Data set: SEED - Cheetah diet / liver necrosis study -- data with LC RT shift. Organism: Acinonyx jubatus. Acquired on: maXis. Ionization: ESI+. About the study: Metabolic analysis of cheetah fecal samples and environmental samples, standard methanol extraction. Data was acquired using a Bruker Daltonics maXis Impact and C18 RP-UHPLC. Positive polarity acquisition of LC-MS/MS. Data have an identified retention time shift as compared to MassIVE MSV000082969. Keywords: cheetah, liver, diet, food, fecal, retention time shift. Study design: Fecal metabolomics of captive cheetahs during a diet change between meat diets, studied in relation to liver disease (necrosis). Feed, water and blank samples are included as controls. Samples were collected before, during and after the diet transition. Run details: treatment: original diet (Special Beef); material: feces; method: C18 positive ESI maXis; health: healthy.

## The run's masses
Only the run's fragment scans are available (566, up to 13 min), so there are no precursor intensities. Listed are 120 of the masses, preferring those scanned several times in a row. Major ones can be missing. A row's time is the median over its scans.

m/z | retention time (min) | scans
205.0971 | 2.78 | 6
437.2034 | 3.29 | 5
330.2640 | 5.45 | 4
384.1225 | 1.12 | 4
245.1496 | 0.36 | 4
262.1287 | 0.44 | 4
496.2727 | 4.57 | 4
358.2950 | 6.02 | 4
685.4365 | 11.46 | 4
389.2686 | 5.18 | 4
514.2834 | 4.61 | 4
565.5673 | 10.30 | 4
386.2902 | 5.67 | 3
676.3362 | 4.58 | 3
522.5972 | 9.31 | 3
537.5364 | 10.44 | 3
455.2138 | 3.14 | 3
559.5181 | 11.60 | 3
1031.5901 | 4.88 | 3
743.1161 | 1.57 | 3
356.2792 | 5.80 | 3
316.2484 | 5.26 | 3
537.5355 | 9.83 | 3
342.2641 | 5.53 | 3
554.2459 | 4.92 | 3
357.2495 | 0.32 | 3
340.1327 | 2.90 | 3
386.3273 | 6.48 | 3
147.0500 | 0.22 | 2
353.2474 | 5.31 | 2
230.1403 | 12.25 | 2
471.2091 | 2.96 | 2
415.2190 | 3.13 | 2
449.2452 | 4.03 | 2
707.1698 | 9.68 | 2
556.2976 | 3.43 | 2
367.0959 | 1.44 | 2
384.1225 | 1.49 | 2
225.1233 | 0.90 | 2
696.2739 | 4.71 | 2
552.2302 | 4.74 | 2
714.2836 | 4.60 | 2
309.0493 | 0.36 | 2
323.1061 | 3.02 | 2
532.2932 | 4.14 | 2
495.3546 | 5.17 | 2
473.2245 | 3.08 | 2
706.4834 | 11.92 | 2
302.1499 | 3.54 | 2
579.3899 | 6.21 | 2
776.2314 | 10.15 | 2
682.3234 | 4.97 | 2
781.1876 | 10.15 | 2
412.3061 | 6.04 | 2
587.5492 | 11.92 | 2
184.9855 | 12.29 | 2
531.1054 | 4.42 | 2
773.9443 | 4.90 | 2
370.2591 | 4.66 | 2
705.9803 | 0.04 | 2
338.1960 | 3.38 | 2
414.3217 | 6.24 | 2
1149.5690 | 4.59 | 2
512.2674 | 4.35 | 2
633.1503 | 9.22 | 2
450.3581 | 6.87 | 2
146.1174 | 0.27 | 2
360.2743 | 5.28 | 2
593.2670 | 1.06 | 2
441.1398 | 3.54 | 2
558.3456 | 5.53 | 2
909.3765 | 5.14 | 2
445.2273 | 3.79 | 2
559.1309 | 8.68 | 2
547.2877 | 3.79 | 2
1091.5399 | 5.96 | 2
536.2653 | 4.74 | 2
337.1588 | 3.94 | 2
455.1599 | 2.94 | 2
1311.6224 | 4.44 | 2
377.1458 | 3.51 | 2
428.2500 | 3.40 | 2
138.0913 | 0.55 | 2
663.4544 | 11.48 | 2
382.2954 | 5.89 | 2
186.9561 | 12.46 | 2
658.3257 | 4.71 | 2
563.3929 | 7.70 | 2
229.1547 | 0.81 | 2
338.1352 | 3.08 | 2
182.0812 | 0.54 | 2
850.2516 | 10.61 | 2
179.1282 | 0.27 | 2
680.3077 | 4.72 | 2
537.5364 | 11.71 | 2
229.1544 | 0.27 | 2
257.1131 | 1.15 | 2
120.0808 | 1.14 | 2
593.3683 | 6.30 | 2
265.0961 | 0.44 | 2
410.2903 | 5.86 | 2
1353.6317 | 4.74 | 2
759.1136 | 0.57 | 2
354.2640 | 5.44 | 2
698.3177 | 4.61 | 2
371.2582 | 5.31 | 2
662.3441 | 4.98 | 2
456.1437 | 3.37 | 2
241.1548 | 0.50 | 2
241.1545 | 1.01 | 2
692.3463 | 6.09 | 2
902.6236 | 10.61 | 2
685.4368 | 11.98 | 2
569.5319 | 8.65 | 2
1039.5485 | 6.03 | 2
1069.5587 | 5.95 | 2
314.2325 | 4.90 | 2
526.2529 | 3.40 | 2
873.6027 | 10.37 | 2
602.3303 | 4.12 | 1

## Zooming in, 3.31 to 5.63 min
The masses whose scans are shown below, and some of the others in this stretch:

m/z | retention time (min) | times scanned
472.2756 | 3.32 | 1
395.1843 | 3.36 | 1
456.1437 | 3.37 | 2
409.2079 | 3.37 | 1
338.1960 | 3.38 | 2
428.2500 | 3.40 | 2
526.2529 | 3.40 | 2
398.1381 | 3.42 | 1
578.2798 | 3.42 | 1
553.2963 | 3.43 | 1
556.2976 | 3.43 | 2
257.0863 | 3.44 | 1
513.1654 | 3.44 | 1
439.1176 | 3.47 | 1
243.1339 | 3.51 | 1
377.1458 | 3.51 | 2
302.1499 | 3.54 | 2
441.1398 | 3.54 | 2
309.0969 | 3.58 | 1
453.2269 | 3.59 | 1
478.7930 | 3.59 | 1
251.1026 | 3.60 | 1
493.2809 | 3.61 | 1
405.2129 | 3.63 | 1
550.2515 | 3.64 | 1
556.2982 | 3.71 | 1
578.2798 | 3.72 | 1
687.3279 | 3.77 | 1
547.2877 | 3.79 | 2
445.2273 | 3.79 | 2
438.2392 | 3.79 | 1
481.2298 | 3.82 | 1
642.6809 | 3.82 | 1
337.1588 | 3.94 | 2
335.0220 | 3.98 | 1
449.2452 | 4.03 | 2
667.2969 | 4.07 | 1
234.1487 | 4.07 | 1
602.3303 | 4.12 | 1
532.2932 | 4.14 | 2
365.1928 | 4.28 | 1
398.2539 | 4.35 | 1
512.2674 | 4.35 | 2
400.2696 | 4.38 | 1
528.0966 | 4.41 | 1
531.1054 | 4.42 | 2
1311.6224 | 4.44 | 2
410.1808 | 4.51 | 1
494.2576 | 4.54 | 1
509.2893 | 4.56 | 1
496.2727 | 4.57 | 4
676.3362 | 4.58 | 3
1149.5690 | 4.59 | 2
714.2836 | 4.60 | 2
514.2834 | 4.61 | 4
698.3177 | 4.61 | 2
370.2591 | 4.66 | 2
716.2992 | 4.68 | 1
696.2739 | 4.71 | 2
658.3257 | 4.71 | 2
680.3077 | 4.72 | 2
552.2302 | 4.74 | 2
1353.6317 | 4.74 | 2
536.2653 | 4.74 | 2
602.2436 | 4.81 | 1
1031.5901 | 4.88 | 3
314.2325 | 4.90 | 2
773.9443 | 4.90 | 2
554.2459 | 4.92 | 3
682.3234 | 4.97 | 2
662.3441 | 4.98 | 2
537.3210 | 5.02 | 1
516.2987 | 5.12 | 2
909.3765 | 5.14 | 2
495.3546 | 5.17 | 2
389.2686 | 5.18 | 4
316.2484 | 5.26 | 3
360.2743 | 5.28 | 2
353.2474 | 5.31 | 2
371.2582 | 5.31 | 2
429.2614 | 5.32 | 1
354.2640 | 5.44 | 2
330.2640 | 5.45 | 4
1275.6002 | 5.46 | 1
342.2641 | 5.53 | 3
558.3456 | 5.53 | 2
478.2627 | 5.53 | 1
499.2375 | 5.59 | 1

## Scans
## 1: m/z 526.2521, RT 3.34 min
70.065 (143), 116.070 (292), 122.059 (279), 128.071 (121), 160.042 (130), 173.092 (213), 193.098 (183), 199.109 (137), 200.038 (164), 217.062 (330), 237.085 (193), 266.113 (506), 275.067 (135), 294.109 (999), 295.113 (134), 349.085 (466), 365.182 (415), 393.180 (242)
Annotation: Small ions: 173.092 C7H13N2O3+, 128.071 C6H10NO2+, 70.065 C4H8N+.

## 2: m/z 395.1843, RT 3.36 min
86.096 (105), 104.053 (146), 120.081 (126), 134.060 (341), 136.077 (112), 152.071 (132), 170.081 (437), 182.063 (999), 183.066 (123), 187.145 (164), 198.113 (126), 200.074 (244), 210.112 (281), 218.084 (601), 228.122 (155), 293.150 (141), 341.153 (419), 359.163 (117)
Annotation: Mass differences fit 2 H2O to 359.163, 3 H2O to 341.153. Small ions: 152.071 C8H10NO2+, 120.081 C8H10N+, 86.096 C5H12N+. Formula candidates: C16H31N2O7S+, score 0.16.

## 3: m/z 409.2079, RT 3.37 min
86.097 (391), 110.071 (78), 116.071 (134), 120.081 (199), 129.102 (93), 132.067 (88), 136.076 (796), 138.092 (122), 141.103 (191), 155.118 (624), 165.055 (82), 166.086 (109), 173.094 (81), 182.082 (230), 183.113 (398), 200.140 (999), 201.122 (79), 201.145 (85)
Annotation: Tentatively Asn-Leu-Tyr, CC(C)CC(NC(=O)C(N)CC(N)=O)C(=O)NC(Cc1ccc(O)cc1)C(=O)O or a related isomer (C19H28N4O6, [M+H]+). Class: Polypeptides.
Peak formulas, by exact mass: 86.097: C5H12N+; 110.071: C5H8N3+; 116.071: C5H10NO2+; 120.081: C8H10N+; 129.102: C6H13N2O+; 132.067: C5H10NO3+; 136.076: C8H10NO+; 138.092: C8H12NO+; 141.103: C7H13N2O+; 155.118: C8H15N2O+; 165.055: C9H9O3+; 166.086: C9H12NO2+; 182.082: C9H12NO3+; 183.113: C9H15N2O2+; 200.140: C9H18N3O2+
Possible structures for C19H28N4O6 [M+H]+ (probability): Asn-Leu-Tyr, CC(C)CC(NC(=O)C(N)CC(N)=O)C(=O)NC(Cc1ccc(O)cc1)C(=O)O (42%); Asn-Ile-Tyr, CCC(C)C(NC(=O)C(N)CC(N)=O)C(=O)NC(Cc1ccc(O)cc1)C(=O)O (10%); something else (48%)

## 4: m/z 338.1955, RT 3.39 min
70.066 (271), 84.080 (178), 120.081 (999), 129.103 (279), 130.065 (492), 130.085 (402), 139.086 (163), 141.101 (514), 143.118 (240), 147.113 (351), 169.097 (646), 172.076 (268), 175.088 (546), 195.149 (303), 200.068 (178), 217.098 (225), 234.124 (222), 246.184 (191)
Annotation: Small ions: 147.113 C6H15N2O2+, 130.065 C9H8N+, 129.103 C6H13N2O+, 120.081 C8H10N+, 84.080 C5H10N+.

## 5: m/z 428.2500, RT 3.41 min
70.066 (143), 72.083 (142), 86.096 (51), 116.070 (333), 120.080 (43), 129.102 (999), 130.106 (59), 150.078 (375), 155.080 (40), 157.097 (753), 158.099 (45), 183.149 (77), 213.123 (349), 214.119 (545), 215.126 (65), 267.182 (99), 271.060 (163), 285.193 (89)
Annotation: Tentatively CC(C)C(NC(=O)CN)C(=O)NCC(=O)NC(C(=O)N1CCCC1C(=O)O)C(C)C or a related isomer (C19H33N5O6, [M+H]+). Class: Polypeptides.
Peak formulas, by exact mass: 70.066: C4H8N+; 86.096: C5H12N+; 116.070: C5H10NO2+; 129.102: C6H13N2O+; 150.078: C6H8N5+; 157.097: C7H13N2O2+; 183.149: C10H19N2O+; 213.123: C10H17N2O3+; 214.119: C9H16N3O3+; 267.182: C13H23N4O2+; 285.193: C13H25N4O3+

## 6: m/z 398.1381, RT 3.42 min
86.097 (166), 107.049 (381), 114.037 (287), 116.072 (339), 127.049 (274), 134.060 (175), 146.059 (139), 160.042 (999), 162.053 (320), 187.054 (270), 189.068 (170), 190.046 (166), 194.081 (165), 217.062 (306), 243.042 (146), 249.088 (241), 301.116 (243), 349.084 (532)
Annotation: Best ion formula, uncertain: C17H24N3O6S+.
Peak formulas, by exact mass: 86.097: C5H12N+; 107.049: C7H7O+; 114.037: C5H8NS+; 116.072: C5H10NO2+; 134.060: C8H8NO+; 160.042: C6H10NO2S+; 189.068: C7H13N2O2S+; 190.046: C5H8N3O5+; 194.081: C10H12NO3+; 217.062: C11H9N2O3+; 249.088: C12H13N2O4+; 349.084: C16H17N2O5S+

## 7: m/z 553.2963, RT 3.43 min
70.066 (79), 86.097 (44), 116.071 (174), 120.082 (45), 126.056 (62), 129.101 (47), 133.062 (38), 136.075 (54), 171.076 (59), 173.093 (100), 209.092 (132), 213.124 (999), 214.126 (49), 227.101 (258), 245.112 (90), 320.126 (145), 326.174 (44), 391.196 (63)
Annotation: Best ion formula, uncertain: C23H42N6NaO8+. The call may need more than this one scan.
Peak formulas, by exact mass: 70.066: C4H8N+; 86.097: C5H12N+; 116.071: C5H10NO2+; 126.056: C6H8NO2+; 136.075: C8H10NO+; 171.076: C7H11N2O3+; 209.092: C10H13N2O3+; 213.124: C10H17N2O3+; 227.101: C9H12N6Na+; 245.112: C9H14N6NaO+; 391.196: C17H28N4NaO5+

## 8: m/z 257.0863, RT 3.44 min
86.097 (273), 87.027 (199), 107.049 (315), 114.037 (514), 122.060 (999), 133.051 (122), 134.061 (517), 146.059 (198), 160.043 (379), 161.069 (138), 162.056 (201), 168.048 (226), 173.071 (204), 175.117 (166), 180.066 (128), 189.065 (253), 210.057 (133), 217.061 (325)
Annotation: No annotation.

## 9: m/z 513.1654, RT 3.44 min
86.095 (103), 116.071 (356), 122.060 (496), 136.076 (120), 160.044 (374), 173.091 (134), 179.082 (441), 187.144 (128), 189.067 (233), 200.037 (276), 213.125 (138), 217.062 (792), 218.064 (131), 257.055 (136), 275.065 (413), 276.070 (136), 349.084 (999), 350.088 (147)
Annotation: Small ions: 136.076 C8H10NO+, 122.060 C7H8NO+, 116.071 C5H10NO2+.

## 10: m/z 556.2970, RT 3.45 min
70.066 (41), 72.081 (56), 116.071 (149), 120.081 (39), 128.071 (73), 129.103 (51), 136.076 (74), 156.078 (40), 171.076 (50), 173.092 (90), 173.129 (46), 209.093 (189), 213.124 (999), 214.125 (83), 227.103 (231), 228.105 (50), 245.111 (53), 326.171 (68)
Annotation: C25H42N5O9+; most likely C25H41N5O9 as [M+H]+. No structure assigned.
Peak formulas, by exact mass: 72.081: C4H10N+; 116.071: C5H10NO2+; 128.071: C6H10NO2+; 129.103: C6H13N2O+; 136.076: C8H10NO+; 171.076: C7H11N2O3+; 173.092: C7H13N2O3+; 173.129: C8H17N2O2+; 209.093: C10H13N2O3+; 213.124: C10H17N2O3+; 227.103: C10H15N2O4+; 326.171: C15H24N3O5+
Possible structures for C25H41N5O9 [M+H]+ (probability): CC(=O)NC(C(=O)NC(C(=O)NC(C(=O)N1CCCC1C(=O)N1CCCC1C(=O)O)C(C)C)C(C)O)C(C)O (in silico) (21%); something else (79%)

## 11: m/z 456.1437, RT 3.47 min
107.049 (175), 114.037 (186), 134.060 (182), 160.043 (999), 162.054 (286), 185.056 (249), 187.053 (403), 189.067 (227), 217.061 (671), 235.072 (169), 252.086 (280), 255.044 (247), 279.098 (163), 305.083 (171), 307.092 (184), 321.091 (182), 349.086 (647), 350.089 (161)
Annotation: Best ion formula, uncertain: C19H26N3O8S+.
Peak formulas, by exact mass: 107.049: C7H7O+; 114.037: C5H8NS+; 134.060: C8H8NO+; 160.043: C6H10NO2S+; 162.054: C9H8NO2+; 185.056: C7H9N2O4+; 189.067: C10H9N2O2+; 217.061: C11H9N2O3+; 235.072: C11H11N2O4+; 252.086: C12H14NO5+; 255.044: C10H11N2O4S+; 279.098: C13H15N2O5+; 305.083: C14H15N3O3S+•; 307.092: C14H15N2O6+; 321.091: C15H17N2O4S+; 349.086: C16H17N2O5S+

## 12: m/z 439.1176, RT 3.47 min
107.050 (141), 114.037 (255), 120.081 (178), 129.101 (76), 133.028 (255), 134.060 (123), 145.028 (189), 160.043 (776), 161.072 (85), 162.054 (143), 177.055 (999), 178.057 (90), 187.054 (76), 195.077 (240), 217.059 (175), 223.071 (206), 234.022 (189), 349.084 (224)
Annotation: Best ion formula, uncertain: C19H23N2O8S+.
Peak formulas, by exact mass: 114.037: C5H8NS+; 120.081: C8H10N+; 133.028: C8H5O2+; 134.060: C8H8NO+; 145.028: C9H5O2+; 160.043: C6H10NO2S+; 177.055: C10H9O3+; 195.077: C9H11N2O3+; 217.059: C8H11NO6+•; 223.071: C10H11N2O4+; 234.022: C11H8NO3S+; 349.084: C16H17N2O5S+

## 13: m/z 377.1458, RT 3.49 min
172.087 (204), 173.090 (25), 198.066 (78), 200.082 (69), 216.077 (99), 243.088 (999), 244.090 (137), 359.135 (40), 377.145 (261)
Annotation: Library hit: Riboflavin; C17H20N4O6; [M+H]+; Cc1cc2nc3c(=O)[nH]c(=O)nc-3n(CC(O)C(O)C(O)CO)c2cc1C. Class: Organoheterocyclic compounds / Pteridines and derivatives.
Peak formulas, by exact mass: 172.087: C10H10N3+; 198.066: C11H8N3O+; 200.082: C11H10N3O+; 243.088: C12H11N4O2+ (*n1c2nc(=O)[nH]c(=O)c-2nc2cc(C)c(C)cc21); 359.135: C17H19N4O5+; 377.145: C17H21N4O6+ (precursor)

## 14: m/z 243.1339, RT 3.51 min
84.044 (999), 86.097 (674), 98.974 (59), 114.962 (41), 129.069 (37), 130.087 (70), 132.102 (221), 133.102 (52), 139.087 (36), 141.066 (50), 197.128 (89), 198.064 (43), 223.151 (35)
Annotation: Ion formula C11H19N2O4+; adduct and structure open. Class: Carboxylic acids and derivatives.
Peak formulas, by exact mass: 84.044: C4H6NO+; 86.097: C5H12N+; 132.102: C6H14NO2+; 133.102: C10H13+; 141.066: C6H9N2O2+; 197.128: C10H17N2O2+

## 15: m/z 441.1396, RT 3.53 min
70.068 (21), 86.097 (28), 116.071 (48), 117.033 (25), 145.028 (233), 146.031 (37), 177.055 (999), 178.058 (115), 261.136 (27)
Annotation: Best ion formula, uncertain: C20H25O11+.
Peak formulas, by exact mass: 145.028: C9H5O2+; 177.055: C10H9O3+
Possible structures for C20H26O12 [M+H-H2O]+ (probability): COc1cc(C=CC(=O)OC2C(OCC3OC(O)C(O)C3O)OC(CO)C2O)ccc1O (7%); COc1cc(C=CC(=O)OC2C(OCC(O)C(O)C(O)C=O)OC(CO)C2O)ccc1O (5%); COc1cc(C=CC(=O)OCC2OC(OC3C(O)COC(O)C3O)C(O)C2O)ccc1O (4%); COc1cc(C=CC(=O)OCC2OC(O)C(OC3OCC(O)C(O)C3O)C2O)ccc1O (4%); 2'-(E)-Feruloyl-3-(arabinosylxylose), COc1cc(C=CC(=O)OC2C(OC3C(O)COC(O)C3O)OC(CO)C2O)ccc1O (3%); something else (77%)

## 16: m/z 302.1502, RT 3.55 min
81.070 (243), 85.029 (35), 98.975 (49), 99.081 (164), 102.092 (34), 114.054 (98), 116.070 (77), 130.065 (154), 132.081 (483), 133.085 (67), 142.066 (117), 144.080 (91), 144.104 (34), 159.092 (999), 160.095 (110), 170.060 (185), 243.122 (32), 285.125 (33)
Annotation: Likely trp-pro, NC(Cc1c[nH]c2ccccc12)C(=O)N1CCCC1C(=O)O or a close isomer (C16H19N3O3, [M+H]+). Class: Carboxylic acids and derivatives.
Peak formulas, by exact mass: 81.070: C6H9+; 99.081: C6H11O+; 114.054: C5H8NO2+; 116.070: C5H10NO2+; 130.065: C9H8N+; 132.081: C9H10N+; 142.066: C10H8N+; 144.080: C10H10N+; 159.092: C10H11N2+; 170.060: C11H8NO+

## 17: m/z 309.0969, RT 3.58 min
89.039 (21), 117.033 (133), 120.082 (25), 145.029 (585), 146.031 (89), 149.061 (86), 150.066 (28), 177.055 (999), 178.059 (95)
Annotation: C15H17O7+; most likely C15H16O7 as [M+H]+. No structure assigned. Class: Cinnamic acids and derivatives.
Peak formulas, by exact mass: 117.033: C8H5O+; 145.029: C9H5O2+; 149.061: C9H9O2+; 177.055: C10H9O3+

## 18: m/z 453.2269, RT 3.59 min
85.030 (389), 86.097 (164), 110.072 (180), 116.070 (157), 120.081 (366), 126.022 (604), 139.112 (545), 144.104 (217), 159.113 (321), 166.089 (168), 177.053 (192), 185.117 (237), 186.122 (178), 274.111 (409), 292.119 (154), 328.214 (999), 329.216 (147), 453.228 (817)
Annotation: C19H37N2O8S+; most likely C19H36N2O8S as [M+H]+. No structure assigned.
Peak formulas, by exact mass: 86.097: C5H12N+; 116.070: C5H10NO2+; 120.081: C8H10N+; 126.022: C2H8NO3S+; 139.112: C9H15O+; 159.113: C7H15N2O2+; 185.117: C10H17O3+; 274.111: C12H20NO4S+; 453.228: C19H37N2O8S+ (precursor)
Possible structures for C19H36N2O8S [M+H]+ (probability): C[N+](C)(C)CC(CC(=O)[O-])OC(=O)CCCCCCCCC(=O)NCCS(=O)(=O)O (in silico) (21%); something else (79%)

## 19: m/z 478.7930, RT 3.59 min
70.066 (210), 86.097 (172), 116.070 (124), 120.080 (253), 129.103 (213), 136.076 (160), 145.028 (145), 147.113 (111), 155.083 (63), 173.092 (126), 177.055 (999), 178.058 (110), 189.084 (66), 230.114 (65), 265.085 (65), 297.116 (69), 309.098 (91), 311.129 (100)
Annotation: Small ions: 173.092 C7H13N2O3+, 147.113 C6H15N2O2+, 136.076 C8H10NO+, 129.103 C6H13N2O+, 120.080 C8H10N+, 86.097 C5H12N+.

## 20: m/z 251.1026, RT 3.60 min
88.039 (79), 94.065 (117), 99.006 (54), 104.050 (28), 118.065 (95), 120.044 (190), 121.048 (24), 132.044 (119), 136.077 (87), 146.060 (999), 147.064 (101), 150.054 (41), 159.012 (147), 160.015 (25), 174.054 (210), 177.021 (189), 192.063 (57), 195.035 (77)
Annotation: [M+H]+ of C12H14N2O4, probably 2-acetamido-4-(2-aminophenyl)-4-oxobutanoic acid, CC(=O)NC(CC(=O)c1ccccc1N)C(=O)O. Class: Organooxygen compounds.
Peak formulas, by exact mass: 88.039: C3H6NO2+; 94.065: C6H8N+ (*c1ccccc1N); 118.065: C8H8N+; 120.044: C7H6NO+ (*C(=O)c1ccccc1N); 132.044: C8H6NO+; 136.077: C8H10NO+ (*CC(=O)c1ccccc1N); 146.060: C9H8NO+; 150.054: C8H8NO2+; 174.054: C10H8NO2+
Possible structures for C12H14N2O4 [M+H]+ (probability): 2-acetamido-4-(2-aminophenyl)-4-oxobutanoic acid, CC(=O)NC(CC(=O)c1ccccc1N)C(=O)O (83%); something else (17%)

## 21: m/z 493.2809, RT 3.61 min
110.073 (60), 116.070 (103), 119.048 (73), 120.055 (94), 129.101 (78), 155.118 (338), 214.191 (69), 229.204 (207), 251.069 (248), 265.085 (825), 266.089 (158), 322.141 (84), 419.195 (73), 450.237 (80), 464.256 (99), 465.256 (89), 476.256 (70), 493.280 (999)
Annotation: C28H37N4O4+; most likely C28H36N4O4 as [M+H]+. No structure assigned.
Peak formulas, by exact mass: 116.070: C5H10NO2+; 120.055: C6H6N3+; 155.118: C8H15N2O+; 214.191: C11H24N3O+; 251.069: C16H11O3+; 419.195: C25H27N2O4+; 450.237: C26H32N3O4+; 464.256: C27H34N3O4+; 476.256: C28H34N3O4+; 493.280: C28H37N4O4+ (precursor)
Possible structures for C28H36N4O4 [M+H]+ (probability): O=C1C2c3cc(ccc3OC2c2ccc(O)cc2)C2CC(O)=NCCCN1CCCCNCCCN2 (27%); O=C1CC2NCCCNCCCCN(CCCN1)C(=O)C=Cc1ccc(O)c(c1)Oc1ccc2cc1 (15%); O=C1CC2NCCCNCCCCN(CCCN1)C(=O)C1c3c(cccc32)OC1c1ccc(O)cc1 (14%); something else (44%)

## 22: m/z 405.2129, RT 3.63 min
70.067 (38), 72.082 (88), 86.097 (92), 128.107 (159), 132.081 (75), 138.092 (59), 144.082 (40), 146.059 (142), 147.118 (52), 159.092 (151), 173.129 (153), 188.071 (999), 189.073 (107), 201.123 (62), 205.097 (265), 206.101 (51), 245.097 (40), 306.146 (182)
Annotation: Likely CC(C)C(N)C(=O)NC(C(=O)NC(Cc1c[nH]c2ccccc12)C(=O)O)C(C)O or a close isomer (C20H28N4O5, [M+H]+). Class: Polypeptides.
Peak formulas, by exact mass: 86.097: C5H12N+; 128.107: C7H14NO+; 132.081: C9H10N+; 138.092: C8H12NO+; 146.059: C7H6N4+•; 159.092: C10H11N2+; 173.129: C8H17N2O2+; 188.071: C11H10NO2+; 201.123: C9H17N2O3+; 205.097: C11H13N2O2+

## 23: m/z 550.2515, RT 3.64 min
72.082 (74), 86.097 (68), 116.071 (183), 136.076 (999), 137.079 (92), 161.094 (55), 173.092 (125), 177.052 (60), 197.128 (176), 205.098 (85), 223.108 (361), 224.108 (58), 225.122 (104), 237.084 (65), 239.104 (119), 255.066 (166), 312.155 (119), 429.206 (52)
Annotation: C25H36N5O9+; most likely C25H35N5O9 as [M+H]+. No structure assigned.
Peak formulas, by exact mass: 72.082: C4H10N+; 86.097: C5H12N+; 116.071: C5H10NO2+; 136.076: C8H10NO+; 173.092: C7H13N2O3+; 197.128: C10H17N2O2+; 205.098: C11H13N2O2+; 223.108: C11H15N2O3+; 237.084: C6H13N4O6+; 239.104: C11H15N2O4+; 312.155: C14H22N3O5+

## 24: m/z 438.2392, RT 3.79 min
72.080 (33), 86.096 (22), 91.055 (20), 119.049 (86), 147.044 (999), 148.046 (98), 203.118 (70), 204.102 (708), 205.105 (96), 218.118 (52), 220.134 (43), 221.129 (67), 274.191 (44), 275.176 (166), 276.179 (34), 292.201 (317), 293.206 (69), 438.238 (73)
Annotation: C25H31N3O4, [M+H]+: Dicoumaroyl Spermidine or an isomer (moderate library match). O=C(C=Cc1ccc(O)cc1)NCCCCNCCCNC(=O)C=Cc1ccc(O)cc1.
Peak formulas, by exact mass: 72.080: C4H10N+; 119.049: C8H7O+; 147.044: C9H7O2+; 203.118: C12H15N2O+; 204.102: C12H14NO2+; 221.129: C12H17N2O2+; 274.191: C16H24N3O+; 275.176: C16H23N2O2+; 292.201: C16H26N3O2+; 438.238: C25H32N3O4+ (precursor)

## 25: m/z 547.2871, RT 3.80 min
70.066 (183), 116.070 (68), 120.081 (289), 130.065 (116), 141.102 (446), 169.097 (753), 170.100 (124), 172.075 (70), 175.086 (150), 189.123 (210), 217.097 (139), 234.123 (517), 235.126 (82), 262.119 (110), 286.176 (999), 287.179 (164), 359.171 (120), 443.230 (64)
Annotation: C26H39N6O7+; most likely C26H38N6O7 as [M+H]+. No structure assigned. Class: Polypeptides.
Peak formulas, by exact mass: 70.066: C4H8N+; 116.070: C5H10NO2+; 120.081: C8H10N+; 130.065: C9H8N+; 141.102: C7H13N2O+; 169.097: C8H13N2O2+; 175.086: C10H11N2O+; 189.123: C8H17N2O3+; 217.097: C12H13N2O2+; 234.123: C12H16N3O2+; 262.119: C13H16N3O3+; 286.176: C13H24N3O4+; 359.171: C18H23N4O4+; 443.230: C23H31N4O5+
Possible structures for C26H38N6O7 [M+H]+ (probability): CC(NC(=O)C1CCCN1C(=O)C(Cc1ccccc1)NC(=O)C(N)CC(N)=O)C(=O)NC(C(=O)O)C(C)C (in silico) (23%); something else (77%)

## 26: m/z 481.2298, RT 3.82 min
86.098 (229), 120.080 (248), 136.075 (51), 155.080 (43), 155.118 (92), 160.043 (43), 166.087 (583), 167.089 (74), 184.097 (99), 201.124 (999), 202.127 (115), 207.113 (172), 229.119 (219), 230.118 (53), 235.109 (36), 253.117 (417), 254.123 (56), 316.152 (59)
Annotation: C22H33N4O8+; most likely C22H32N4O8 as [M+H]+. No structure assigned. Class: Polypeptides.
Peak formulas, by exact mass: 120.080: C8H10N+; 136.075: C8H10NO+; 155.118: C8H15N2O+; 166.087: C9H12NO2+; 184.097: C9H14NO3+; 201.124: C9H17N2O3+; 207.113: C11H15N2O2+; 229.119: C10H17N2O4+; 230.118: C14H16NO2+
Possible structures for C22H32N4O8 [M+H]+ (probability): CC(C)CC(NC(=O)C(N)CC(=O)O)C(=O)NC(CO)C(=O)NC(Cc1ccccc1)C(=O)O (in silico) (8%); CCC(C)C(NC(=O)C(N)CC(=O)O)C(=O)NC(CO)C(=O)NC(Cc1ccccc1)C(=O)O (in silico) (6%); something else (86%)

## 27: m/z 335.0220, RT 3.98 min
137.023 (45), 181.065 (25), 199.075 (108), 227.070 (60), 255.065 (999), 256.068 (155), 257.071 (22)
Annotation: Ion formula C15H11O7S+; adduct and structure open. Class: Isoflavonoids.
Peak formulas, by exact mass: 137.023: C7H5O3+; 199.075: C13H11O2+; 227.070: C14H11O3+; 255.065: C15H11O4+

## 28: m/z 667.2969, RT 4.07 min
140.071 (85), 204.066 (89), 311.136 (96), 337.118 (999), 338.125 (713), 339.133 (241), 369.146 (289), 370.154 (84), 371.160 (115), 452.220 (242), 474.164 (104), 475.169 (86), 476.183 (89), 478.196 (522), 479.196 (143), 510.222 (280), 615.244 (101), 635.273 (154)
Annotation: C34H43N4O10+; most likely C34H42N4O10 as [M+H]+. No structure assigned. Class: Tetrapyrroles and derivatives.
Peak formulas, by exact mass: 140.071: C7H10NO2+; 204.066: C11H10NO3+; 311.136: C13H19N4O5+; 337.118: C19H17N2O4+; 338.125: C16H20NO7+; 339.133: C19H19N2O4+; 369.146: C20H21N2O5+; 370.154: C23H20N3O2+; 371.160: C20H23N2O5+; 474.164: C23H26N2O9+•; 475.169: C23H27N2O9+; 476.183: C26H26N3O6+; 478.196: C26H28N3O6+; 479.196: C27H29NO7+•; 510.222: C27H32N3O7+; 615.244: C33H35N4O8+; 635.273: C33H39N4O9+
Possible structures for C34H42N4O10 [M+H]+ (probability): COC(=O)C1C(=O)c2c([nH]c(CC3NC(=O)C(C)=C3CCO)c2C)C1c1[nH]c(CC2NC(=O)C(C(O)CO)=C2C)c(C)c1CCC(=O)O (in silico) (16%); something else (84%)

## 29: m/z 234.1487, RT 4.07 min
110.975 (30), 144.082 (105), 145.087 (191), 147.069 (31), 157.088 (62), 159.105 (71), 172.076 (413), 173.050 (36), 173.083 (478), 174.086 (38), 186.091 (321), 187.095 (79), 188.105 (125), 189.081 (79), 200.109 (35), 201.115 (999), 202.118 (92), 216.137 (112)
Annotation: Best ion formula, uncertain: C14H20NO2+. The call may need more than this one scan.
Peak formulas, by exact mass: 172.076: C11H10NO+; 186.091: C12H12NO+; 201.115: C13H15NO+•

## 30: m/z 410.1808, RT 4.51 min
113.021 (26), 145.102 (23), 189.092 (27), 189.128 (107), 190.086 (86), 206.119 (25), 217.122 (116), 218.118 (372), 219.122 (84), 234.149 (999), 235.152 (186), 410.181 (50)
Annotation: Best ion formula, uncertain: C20H28NO8+. A better scan would help confirm this.
Peak formulas, by exact mass: 189.128: C13H17O+; 190.086: C11H12NO2+; 217.122: C14H17O2+; 218.118: C13H16NO2+; 234.149: C14H20NO2+; 410.181: C20H28NO8+ (precursor)

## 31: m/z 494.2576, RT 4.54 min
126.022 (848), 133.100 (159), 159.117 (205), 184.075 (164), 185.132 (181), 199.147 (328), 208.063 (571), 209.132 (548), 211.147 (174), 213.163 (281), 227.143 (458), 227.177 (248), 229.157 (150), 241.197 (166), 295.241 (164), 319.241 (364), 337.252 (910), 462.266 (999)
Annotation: Small ions: 159.117 C12H15+.

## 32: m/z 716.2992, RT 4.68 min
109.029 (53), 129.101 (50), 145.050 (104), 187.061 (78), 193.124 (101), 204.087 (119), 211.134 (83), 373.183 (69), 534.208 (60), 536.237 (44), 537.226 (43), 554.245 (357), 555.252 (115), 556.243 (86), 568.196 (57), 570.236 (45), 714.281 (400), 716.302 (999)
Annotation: Mass differences fit C6H10O5 to 554.245, C6H12O6 to 536.237. Small ions: 109.029 C6H5O2+.

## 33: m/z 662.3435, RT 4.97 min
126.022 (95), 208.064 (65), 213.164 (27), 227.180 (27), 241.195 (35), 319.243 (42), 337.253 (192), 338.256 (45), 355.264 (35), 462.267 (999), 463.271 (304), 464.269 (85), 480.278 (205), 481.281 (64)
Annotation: Formula candidates: C37H48N3O8+, score 0.08.

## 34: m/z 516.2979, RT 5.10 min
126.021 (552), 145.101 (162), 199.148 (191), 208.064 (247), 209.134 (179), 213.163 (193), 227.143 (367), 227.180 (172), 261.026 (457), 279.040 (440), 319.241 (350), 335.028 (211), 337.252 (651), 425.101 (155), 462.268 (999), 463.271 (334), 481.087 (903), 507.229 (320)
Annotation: Ion formula C26H46NO7S+; adduct and structure open. Class: Steroids and steroid derivatives.
Peak formulas, by exact mass: 126.021: C2H8NO3S+; 145.101: C11H13+; 199.148: C15H19+; 208.064: C7H14NO4S+; 227.143: C16H19O+; 227.180: C17H23+; 279.040: C9H13NO7S+•; 319.241: C24H31+; 337.252: C24H33O+; 462.268: C26H40NO4S+
Possible structures for C26H45NO7S [M+H]+ (probability): taurohyocholic acid, CC(CCC(=O)NCCS(=O)(=O)O)C1CCC2C3C(O)C(O)C4CC(O)CCC4(C)C3CCC12C (9%); CC(CCC(=O)NCCS(=O)(=O)O)C1CCC2C3(O)CCC4CC(O)CCC4(C)C3CC(O)C12C (5%); something else (86%)

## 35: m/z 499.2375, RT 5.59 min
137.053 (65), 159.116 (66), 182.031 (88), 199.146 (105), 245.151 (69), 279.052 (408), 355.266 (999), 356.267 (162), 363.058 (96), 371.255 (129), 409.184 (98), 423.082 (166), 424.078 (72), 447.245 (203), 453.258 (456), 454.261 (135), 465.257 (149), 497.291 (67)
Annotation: No confident match or formula.

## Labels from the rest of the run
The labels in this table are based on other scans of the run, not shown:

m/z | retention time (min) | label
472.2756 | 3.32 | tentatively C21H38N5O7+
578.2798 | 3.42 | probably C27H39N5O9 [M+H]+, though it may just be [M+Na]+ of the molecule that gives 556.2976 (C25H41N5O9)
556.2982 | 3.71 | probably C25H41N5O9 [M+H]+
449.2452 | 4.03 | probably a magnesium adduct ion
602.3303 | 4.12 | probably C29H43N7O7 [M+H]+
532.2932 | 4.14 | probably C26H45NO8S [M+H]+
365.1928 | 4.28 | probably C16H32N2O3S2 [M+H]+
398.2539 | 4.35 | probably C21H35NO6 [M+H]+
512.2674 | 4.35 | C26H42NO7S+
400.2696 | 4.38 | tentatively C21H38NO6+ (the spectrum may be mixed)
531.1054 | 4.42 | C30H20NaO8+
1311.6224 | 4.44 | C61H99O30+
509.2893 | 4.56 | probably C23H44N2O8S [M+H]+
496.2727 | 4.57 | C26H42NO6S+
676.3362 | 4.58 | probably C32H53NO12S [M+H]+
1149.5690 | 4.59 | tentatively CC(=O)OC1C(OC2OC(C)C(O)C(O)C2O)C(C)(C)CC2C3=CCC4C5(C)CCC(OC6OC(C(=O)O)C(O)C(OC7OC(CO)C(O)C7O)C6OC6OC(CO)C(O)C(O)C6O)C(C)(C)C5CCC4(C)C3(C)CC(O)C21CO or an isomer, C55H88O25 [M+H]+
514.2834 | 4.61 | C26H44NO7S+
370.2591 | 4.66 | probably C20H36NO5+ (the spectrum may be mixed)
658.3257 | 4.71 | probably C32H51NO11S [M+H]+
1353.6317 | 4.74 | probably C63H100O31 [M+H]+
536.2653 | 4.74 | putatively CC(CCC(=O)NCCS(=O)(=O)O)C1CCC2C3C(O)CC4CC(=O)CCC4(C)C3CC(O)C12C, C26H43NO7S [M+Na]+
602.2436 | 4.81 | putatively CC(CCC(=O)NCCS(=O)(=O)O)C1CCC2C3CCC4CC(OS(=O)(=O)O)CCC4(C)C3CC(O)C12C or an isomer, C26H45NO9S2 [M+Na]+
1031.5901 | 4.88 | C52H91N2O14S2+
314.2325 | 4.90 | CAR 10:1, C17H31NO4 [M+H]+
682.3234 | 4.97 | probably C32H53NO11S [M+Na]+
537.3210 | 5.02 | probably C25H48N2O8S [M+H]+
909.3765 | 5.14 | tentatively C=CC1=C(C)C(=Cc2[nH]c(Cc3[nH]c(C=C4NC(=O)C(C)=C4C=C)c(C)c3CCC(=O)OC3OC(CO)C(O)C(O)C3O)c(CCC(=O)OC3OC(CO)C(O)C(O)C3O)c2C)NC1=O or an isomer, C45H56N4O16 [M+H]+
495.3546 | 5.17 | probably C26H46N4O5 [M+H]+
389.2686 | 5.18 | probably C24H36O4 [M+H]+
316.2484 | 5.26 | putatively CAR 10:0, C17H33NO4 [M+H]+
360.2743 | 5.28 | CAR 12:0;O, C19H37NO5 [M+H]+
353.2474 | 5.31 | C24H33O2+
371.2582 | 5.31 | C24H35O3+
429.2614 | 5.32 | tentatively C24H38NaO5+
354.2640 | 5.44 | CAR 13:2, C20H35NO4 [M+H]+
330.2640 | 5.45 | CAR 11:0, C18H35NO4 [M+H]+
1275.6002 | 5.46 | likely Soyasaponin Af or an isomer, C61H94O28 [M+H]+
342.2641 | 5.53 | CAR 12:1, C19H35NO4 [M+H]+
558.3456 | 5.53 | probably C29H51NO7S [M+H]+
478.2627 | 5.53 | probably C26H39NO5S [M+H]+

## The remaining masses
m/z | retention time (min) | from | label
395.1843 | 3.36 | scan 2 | unassigned
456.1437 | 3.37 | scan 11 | tentatively C19H26N3O8S+
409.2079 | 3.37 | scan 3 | tentatively Asn-Leu-Tyr or an isomer, C19H28N4O6 [M+H]+
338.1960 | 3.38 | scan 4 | unassigned
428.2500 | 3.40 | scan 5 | tentatively CC(C)C(NC(=O)CN)C(=O)NCC(=O)NC(C(=O)N1CCCC1C(=O)O)C(C)C or an isomer, C19H33N5O6 [M+H]+
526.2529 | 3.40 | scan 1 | unassigned
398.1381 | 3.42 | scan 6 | tentatively C17H24N3O6S+
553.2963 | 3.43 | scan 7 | tentatively C23H42N6NaO8+
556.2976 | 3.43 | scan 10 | probably C25H41N5O9 [M+H]+
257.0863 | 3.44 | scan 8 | unassigned
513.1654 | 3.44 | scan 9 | unassigned
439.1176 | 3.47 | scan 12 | tentatively C19H23N2O8S+
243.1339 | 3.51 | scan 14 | C11H19N2O4+
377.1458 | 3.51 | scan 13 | putatively Riboflavin, C17H20N4O6 [M+H]+
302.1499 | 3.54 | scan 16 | likely trp-pro or an isomer, C16H19N3O3 [M+H]+
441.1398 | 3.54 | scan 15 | tentatively C20H25O11+
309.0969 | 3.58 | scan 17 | probably C15H16O7 [M+H]+
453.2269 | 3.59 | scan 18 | probably C19H36N2O8S [M+H]+
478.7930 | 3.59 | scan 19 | unassigned
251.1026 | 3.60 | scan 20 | likely 2-acetamido-4-(2-aminophenyl)-4-oxobutanoic acid, C12H14N2O4 [M+H]+
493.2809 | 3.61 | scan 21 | probably C28H36N4O4 [M+H]+
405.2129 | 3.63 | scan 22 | likely CC(C)C(N)C(=O)NC(C(=O)NC(Cc1c[nH]c2ccccc12)C(=O)O)C(C)O or an isomer, C20H28N4O5 [M+H]+
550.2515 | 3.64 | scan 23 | probably C25H35N5O9 [M+H]+
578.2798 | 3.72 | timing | probably [M+Na]+ of the molecule that gives 556.2982 (C25H41N5O9)
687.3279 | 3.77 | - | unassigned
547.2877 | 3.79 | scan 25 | probably C26H38N6O7 [M+H]+
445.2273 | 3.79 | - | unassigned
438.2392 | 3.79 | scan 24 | tentatively Dicoumaroyl Spermidine or an isomer, C25H31N3O4 [M+H]+
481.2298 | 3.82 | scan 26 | probably C22H32N4O8 [M+H]+
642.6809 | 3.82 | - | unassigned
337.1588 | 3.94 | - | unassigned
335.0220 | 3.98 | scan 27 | C15H11O7S+
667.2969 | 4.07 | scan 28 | probably C34H42N4O10 [M+H]+
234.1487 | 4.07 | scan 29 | tentatively C14H20NO2+
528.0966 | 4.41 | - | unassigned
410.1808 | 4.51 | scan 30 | tentatively C20H28NO8+
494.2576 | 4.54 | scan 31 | unassigned
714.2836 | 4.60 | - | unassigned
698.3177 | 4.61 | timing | probably [M+Na]+ of the molecule that gives 676.3362 (C32H53NO12S)
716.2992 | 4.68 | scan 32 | unassigned
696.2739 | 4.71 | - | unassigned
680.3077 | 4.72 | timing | probably [M+Na]+ of the molecule that gives 658.3257 (C32H51NO11S)
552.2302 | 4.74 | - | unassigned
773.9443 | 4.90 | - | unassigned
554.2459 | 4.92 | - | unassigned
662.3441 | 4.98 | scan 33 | unassigned
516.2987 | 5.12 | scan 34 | C26H46NO7S+
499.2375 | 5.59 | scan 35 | unassigned

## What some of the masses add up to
- At 3.71 min, 2 masses probably come from one molecule, C25H41N5O9: 556.2982 [M+H]+ and 578.2798 [M+Na]+.
- At 4.58 min, 2 masses probably come from one molecule, C32H53NO12S: 676.3362 [M+H]+ and 698.3177 [M+Na]+.
- At 4.71 min, 2 masses probably come from one molecule, C32H51NO11S: 658.3257 [M+H]+ and 680.3077 [M+Na]+.